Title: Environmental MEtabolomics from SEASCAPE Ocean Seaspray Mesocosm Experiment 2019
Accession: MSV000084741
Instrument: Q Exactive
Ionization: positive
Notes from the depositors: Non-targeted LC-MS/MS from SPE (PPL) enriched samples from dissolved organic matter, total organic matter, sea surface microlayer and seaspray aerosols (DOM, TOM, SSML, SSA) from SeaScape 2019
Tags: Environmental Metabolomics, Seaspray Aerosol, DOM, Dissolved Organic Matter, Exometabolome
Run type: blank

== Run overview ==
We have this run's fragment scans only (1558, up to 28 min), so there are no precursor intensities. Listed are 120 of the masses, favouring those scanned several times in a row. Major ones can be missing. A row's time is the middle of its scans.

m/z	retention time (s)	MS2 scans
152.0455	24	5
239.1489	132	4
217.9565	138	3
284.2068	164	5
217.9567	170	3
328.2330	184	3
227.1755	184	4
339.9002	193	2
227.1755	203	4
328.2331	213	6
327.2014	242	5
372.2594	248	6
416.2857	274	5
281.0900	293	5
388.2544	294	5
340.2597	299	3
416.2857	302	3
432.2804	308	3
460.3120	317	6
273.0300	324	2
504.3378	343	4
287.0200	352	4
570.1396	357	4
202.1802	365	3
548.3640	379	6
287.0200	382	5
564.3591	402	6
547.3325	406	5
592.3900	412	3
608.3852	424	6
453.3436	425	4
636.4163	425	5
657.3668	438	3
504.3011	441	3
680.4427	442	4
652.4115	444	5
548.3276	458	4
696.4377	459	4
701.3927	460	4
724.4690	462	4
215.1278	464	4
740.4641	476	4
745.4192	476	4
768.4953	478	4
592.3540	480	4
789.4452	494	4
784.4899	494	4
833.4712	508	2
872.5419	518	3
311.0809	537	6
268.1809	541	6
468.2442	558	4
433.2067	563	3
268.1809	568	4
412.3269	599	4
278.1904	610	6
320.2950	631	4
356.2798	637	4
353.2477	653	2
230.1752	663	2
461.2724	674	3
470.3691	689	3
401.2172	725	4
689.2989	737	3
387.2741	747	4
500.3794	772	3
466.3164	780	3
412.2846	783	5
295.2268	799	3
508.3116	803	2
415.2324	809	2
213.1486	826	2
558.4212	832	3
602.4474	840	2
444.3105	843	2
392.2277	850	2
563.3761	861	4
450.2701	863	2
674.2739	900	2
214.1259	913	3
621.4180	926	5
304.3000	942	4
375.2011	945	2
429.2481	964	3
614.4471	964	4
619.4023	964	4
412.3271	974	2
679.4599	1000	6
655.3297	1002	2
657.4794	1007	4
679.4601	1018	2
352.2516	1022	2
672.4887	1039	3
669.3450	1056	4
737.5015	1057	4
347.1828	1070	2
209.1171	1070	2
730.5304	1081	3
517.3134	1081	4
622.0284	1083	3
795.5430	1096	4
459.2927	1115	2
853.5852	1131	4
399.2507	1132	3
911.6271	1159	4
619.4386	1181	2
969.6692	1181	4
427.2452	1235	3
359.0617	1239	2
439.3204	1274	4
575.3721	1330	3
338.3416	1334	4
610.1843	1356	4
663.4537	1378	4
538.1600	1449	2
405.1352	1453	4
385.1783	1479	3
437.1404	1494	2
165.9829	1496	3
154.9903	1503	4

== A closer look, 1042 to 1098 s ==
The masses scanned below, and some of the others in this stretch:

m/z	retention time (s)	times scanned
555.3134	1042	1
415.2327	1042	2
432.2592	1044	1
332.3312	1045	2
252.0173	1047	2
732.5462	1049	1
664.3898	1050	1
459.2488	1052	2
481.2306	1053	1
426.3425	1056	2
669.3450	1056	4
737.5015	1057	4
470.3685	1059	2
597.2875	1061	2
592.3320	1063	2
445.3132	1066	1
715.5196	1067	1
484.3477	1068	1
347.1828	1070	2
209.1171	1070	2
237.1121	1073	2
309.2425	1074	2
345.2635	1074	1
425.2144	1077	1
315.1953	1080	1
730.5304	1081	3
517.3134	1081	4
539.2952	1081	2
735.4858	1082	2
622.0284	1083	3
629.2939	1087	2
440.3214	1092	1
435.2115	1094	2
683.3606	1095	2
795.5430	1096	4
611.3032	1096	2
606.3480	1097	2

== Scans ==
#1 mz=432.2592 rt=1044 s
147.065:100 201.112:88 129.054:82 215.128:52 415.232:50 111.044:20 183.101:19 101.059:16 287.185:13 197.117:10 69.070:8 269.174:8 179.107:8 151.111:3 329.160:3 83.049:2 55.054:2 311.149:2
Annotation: C21H38NO8+; most likely C21H34O8 as [M+NH4]+. No structure assigned.
Peaks:
- 415.232: C21H35O8+
- 287.185: C15H27O5+
- 269.174: C15H25O4+
- 215.128: C11H19O4+
- 201.112: C10H17O4+
- 197.117: C11H17O3+
- 183.101: C10H15O3+
- 179.107: C11H15O2+
- 147.065: C6H11O4+
- 129.054: C6H9O3+
- 111.044: C6H7O2+
- 101.059: C5H9O2+
- 69.070: C5H9+

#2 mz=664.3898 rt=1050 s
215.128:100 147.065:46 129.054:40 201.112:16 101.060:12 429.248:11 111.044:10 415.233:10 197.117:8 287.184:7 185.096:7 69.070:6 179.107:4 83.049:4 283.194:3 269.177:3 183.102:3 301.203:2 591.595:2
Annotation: C32H58NO13+; most likely C32H54O13 as [M+NH4]+. No structure assigned.
Peaks:
- 429.248: C22H37O8+
- 415.233: C21H35O8+
- 287.184: C15H27O5+
- 215.128: C11H19O4+
- 201.112: C10H17O4+
- 197.117: C11H17O3+
- 185.096: C13H13O+
- 179.107: C11H15O2+
- 147.065: C6H11O4+
- 129.054: C6H9O3+
- 111.044: C6H7O2+
- 101.060: C5H9O2+
- 69.070: C5H9+

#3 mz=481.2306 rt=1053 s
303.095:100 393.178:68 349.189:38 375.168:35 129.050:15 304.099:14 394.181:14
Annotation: C25H34N2NaO6+; most likely C25H34N2O6 as [M+Na]+. No structure assigned. This ion alone may not settle the call.
Peaks:
- 393.178: C21H26N2NaO4+
- 375.168: C21H24N2NaO3+
- 349.189: C20H26N2NaO2+
- 303.095: C13H16N2NaO5+

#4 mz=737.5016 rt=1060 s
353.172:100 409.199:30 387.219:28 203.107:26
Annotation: [M+Na]+ of C36H74O13, probably PPG (12), CC(O)COC(C)COC(C)COC(C)COC(C)COC(C)COC(C)COC(C)COC(C)COC(C)COC(C)COC(C)CO. This ion alone may not settle the call.
Peaks:
- 203.107: C13H15O2+

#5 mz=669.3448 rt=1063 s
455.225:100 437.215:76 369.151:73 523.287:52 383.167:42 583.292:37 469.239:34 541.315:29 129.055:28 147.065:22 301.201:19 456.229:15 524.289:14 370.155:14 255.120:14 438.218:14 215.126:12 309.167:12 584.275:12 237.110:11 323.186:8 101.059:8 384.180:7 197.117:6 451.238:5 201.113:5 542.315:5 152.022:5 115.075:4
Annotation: C32H54NaO13+; most likely C32H54O13 as [M+Na]+. No structure assigned.
Peaks:
- 523.287: C26H44NaO9+
- 469.239: C22H38NaO9+
- 455.225: C21H36NaO9+
- 437.215: C21H34NaO8+
- 383.167: C17H28NaO8+
- 369.151: C16H26NaO8+
- 323.186: C18H27O5+
- 309.167: C15H26NaO5+
- 301.201: C16H29O5+
- 255.120: C11H20NaO5+
- 237.110: C11H18NaO4+
- 215.126: C9H20NaO4+
- 201.113: C10H17O4+
- 197.117: C11H17O3+
- 147.065: C6H11O4+
- 129.055: C6H9O3+
- 115.075: C6H11O2+
- 101.059: C5H9O2+

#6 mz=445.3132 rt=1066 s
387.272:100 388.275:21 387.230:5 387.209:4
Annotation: The ion is C22H46NaO7+. This ion alone may not settle the call.
Peaks:
- 387.272: C19H40NaO6+

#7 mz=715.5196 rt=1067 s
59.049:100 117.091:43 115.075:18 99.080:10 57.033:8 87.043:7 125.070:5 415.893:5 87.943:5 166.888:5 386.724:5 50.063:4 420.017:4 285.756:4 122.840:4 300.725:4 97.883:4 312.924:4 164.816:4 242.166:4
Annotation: Best structure, with high confidence: PPG (12), CC(O)COC(C)COC(C)COC(C)COC(C)COC(C)COC(C)COC(C)COC(C)COC(C)COC(C)COC(C)CO (C36H74O13, [M+H]+). Class: Organooxygen compounds.
Structure candidates for C36H74O13 [M+H]+, most likely first:
- 92% PPG (12), CC(O)COC(C)COC(C)COC(C)COC(C)COC(C)COC(C)COC(C)COC(C)COC(C)COC(C)COC(C)CO
- 8% not listed
Peaks:
- 117.091: C6H13O2+
- 115.075: C6H11O2+
- 99.080: C6H11O+
- 87.043: C4H7O2+
- 59.049: C3H7O+
- 57.033: C3H5O+

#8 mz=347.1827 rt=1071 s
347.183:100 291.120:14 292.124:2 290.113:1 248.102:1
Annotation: Tentative composition C18H28NaO5+.
Peaks:
- 347.183: precursor
- 291.120: C14H20NaO5+

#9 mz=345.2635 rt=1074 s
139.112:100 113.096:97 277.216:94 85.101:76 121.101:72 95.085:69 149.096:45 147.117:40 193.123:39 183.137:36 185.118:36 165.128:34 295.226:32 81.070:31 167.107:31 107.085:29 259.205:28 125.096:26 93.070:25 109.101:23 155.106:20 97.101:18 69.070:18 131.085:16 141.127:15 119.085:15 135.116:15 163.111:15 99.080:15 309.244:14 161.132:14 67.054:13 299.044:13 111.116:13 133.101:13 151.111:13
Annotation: A weak lead: FA 18:1;O3 methyl ester, C19H36O5, [M+H]+.
Peaks:
- 295.226: C18H31O3+
- 277.216: C18H29O2+
- 259.205: C18H27O+
- 185.118: C10H17O3+
- 183.137: C11H19O2+
- 167.107: C10H15O2+
- 165.128: C11H17O+
- 163.111: C11H15O+
- 161.132: C12H17+
- 155.106: C9H15O2+
- 151.111: C10H15O+
- 149.096: C10H13O+
- 147.117: C11H15+
- 141.127: C9H17O+
- 139.112: C9H15O+
- 135.116: C10H15+
- 133.101: C10H13+
- 131.085: C10H11+
- 125.096: C8H13O+
- 121.101: C9H13+
- 119.085: C9H11+
- 113.096: C7H13O+
- 111.116: C8H15+
- 109.101: C8H13+
- 107.085: C8H11+
- 99.080: C6H11O+
- 97.101: C7H13+
- 95.085: C7H11+
- 93.070: C7H9+
- 85.101: C6H13+
- 81.070: C6H9+
- 69.070: C5H9+
- 67.054: C5H7+

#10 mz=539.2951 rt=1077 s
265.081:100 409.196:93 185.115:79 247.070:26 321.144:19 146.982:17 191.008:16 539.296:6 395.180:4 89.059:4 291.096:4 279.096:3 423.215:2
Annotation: Tentative composition C23H49NaO10P+.
Peaks:
- 539.296: precursor
- 409.196: C16H35NaO8P+
- 395.180: C15H33NaO8P+
- 321.144: C12H27NaO6P+
- 265.081: C8H19NaO6P+
- 247.070: C8H17NaO5P+
- 191.008: C4H9NaO5P+
- 185.115: C8H18NaO3+
- 146.982: C2H5NaO4P+
- 89.059: C4H9O2+

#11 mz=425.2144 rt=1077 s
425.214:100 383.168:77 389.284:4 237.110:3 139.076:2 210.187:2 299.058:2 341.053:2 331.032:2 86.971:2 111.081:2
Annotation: Tentative composition C20H34NaO8+.
Peaks:
- 425.214: precursor
- 383.168: C17H28NaO8+

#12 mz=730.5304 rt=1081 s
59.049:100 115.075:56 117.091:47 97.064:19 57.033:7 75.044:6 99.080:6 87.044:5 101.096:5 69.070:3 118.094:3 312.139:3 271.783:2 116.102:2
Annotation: C36H76NO13+; most likely C36H72O13 as [M+NH4]+. No structure assigned.
Structure candidates for C36H72O13 [M+NH4]+, most likely first:
- 14% CC(O)COC(C)COC(C)COC(C)COC(C)COC(C)COC(C)COC(C)COC(C)COC(C)COC(C)COCC1CO1 (in silico)
- 86% not listed
Peaks:
- 117.091: C6H13O2+
- 115.075: C6H11O2+
- 101.096: C6H13O+
- 99.080: C6H11O+
- 97.064: C6H9O+
- 87.044: C4H7O2+
- 75.044: C3H7O2+
- 59.049: C3H7O+
- 57.033: C3H5O+

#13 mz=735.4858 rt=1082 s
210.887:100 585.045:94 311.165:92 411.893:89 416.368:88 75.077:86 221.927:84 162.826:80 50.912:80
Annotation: Appears at about the same time as scan 12, and the two masses fit one molecule, C36H72O13, as [M+NH4]+ there and [M+Na]+ here. That would make the ion C36H72NaO13+.

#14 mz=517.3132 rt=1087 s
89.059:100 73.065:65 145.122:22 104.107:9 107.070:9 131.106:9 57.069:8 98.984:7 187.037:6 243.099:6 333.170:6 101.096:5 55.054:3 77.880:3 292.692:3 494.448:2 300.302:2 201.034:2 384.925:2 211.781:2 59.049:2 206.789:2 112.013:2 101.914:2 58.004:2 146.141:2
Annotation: Tentative composition C23H50O10P+.
Peaks:
- 243.099: C8H20O6P+
- 187.037: C4H12O6P+
- 145.122: C8H17O2+
- 131.106: C7H15O2+
- 107.070: C4H11O3+
- 101.096: C6H13O+
- 98.984: H4O4P+
- 89.059: C4H9O2+
- 73.065: C4H9O+
- 57.069: C4H9+

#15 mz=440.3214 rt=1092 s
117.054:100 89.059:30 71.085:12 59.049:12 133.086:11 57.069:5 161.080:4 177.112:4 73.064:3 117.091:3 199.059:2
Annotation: Tentatively CCCCCCCCOCCOCCOCCOCCOCCOCC(=O)OC or a related isomer (C21H42O8, [M+NH4]+).
Structure candidates for C21H42O8 [M+NH4]+, most likely first:
- 34% CCCCCCCCOCCOCCOCCOCCOCCOCC(=O)OC
- 66% not listed
Peaks:
- 177.112: C8H17O4+
- 161.080: C7H13O4+
- 133.086: C6H13O3+
- 117.054: C5H9O3+
- 89.059: C4H9O2+
- 71.085: C5H11+
- 59.049: C3H7O+
- 57.069: C4H9+

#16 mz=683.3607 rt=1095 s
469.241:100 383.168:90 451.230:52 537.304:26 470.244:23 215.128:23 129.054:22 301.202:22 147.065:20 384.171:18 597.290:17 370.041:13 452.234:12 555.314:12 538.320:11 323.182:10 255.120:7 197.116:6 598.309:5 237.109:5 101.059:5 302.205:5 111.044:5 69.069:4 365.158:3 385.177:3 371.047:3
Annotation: C33H56NaO13+; most likely C33H56O13 as [M+Na]+. No structure assigned.
Peaks:
- 555.314: C27H48NaO10+
- 537.304: C27H46NaO9+
- 469.241: C22H38NaO9+
- 451.230: C22H36NaO8+
- 383.168: C17H28NaO8+
- 323.182: C16H28NaO5+
- 301.202: C16H29O5+
- 255.120: C11H20NaO5+
- 237.109: C11H18NaO4+
- 215.128: C11H19O4+
- 197.116: C11H17O3+
- 147.065: C6H11O4+
- 129.054: C6H9O3+
- 111.044: C6H7O2+
- 101.059: C5H9O2+
- 69.069: C5H9+

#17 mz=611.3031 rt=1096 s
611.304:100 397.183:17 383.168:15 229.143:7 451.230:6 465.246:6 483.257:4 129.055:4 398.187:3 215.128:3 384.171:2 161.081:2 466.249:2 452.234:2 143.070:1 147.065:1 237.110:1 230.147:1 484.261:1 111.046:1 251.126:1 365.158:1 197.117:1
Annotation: C29H48NaO12+; most likely C29H48O12 as [M+Na]+. No structure assigned.
Peaks:
- 611.304: precursor
- 483.257: C23H40NaO9+
- 465.246: C23H38NaO8+
- 451.230: C22H36NaO8+
- 397.183: C18H30NaO8+
- 383.168: C17H28NaO8+
- 237.110: C11H18NaO4+
- 229.143: C12H21O4+
- 215.128: C11H19O4+
- 161.081: C7H13O4+
- 147.065: C6H11O4+
- 143.070: C7H11O3+
- 129.055: C6H9O3+

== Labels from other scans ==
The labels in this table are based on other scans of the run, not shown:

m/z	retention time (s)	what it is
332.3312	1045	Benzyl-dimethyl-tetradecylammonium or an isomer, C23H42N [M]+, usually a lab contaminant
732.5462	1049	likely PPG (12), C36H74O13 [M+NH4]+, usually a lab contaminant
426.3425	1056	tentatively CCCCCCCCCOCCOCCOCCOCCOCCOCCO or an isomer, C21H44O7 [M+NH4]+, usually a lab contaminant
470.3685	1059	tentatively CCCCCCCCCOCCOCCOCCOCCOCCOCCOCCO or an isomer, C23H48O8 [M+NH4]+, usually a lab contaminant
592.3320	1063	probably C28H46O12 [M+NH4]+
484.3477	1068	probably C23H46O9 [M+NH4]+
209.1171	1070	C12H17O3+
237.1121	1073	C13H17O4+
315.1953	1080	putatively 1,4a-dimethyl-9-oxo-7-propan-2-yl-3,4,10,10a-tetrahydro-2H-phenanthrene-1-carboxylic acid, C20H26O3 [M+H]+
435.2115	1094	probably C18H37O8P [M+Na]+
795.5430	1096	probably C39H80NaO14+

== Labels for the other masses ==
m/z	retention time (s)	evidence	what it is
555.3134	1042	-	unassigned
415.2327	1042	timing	probably [M+H]+ of the molecule that gives 432.2592 (C21H34O8)
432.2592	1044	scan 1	probably C21H34O8 [M+NH4]+
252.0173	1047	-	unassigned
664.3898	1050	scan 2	probably C32H54O13 [M+NH4]+
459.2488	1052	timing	probably [M+H]+ of the molecule that gives 481.2306 (C25H34N2O6)
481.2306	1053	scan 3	probably C25H34N2O6 [M+Na]+
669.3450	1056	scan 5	probably C32H54O13 [M+Na]+
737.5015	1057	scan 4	likely PPG (12), C36H74O13 [M+Na]+, usually a lab contaminant
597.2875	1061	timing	probably [M+Na]+ of the molecule that gives 592.3320 (C28H46O12)
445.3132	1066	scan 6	probably C22H46NaO7+
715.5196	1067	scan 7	PPG (12), C36H74O13 [M+H]+, usually a lab contaminant
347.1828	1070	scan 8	tentatively C18H28NaO5+
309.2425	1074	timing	probably [M+H-2H2O]+ of the molecule that gives 345.2635 (tentatively FA 18:1;O3 methyl ester)
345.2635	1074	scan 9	tentatively FA 18:1;O3 methyl ester, C19H36O5 [M+H]+
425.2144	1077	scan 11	tentatively C20H34NaO8+
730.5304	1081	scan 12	probably C36H72O13 [M+NH4]+
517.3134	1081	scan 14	tentatively C23H50O10P+
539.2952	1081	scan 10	tentatively C23H49NaO10P+
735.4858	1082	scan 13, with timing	probably [M+Na]+ of the molecule that gives 730.5304 (C36H72O13)
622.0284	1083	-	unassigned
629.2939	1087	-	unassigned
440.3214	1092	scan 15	tentatively CCCCCCCCOCCOCCOCCOCCOCCOCC(=O)OC or an isomer, C21H42O8 [M+NH4]+, usually a lab contaminant
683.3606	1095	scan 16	probably C33H56O13 [M+Na]+
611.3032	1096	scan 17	probably C29H48O12 [M+Na]+
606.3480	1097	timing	probably [M+NH4]+ of the molecule that gives 611.3032 (C29H48O12)

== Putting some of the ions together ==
- At 1044 s, 2 masses probably come from one molecule, C21H34O8: 432.2592 [M+NH4]+ and 415.2327 [M+H]+.
- At 1053 s, 2 masses probably come from one molecule, C25H34N2O6: 481.2306 [M+Na]+ and 459.2488 [M+H]+.
- At 1063 s, 2 masses probably come from one molecule, C28H46O12: 592.3320 [M+NH4]+ and 597.2875 [M+Na]+.
- At 1074 s, 2 masses probably come from one molecule, tentatively FA 18:1;O3 methyl ester (C19H36O5): 345.2635 [M+H]+ and 309.2425 [M+H-2H2O]+.
- At 1081 s, 2 masses probably come from one molecule, C36H72O13: 730.5304 [M+NH4]+ and 735.4858 [M+Na]+.
- At 1096 s, 2 masses probably come from one molecule, C29H48O12: 611.3032 [M+Na]+ and 606.3480 [M+NH4]+.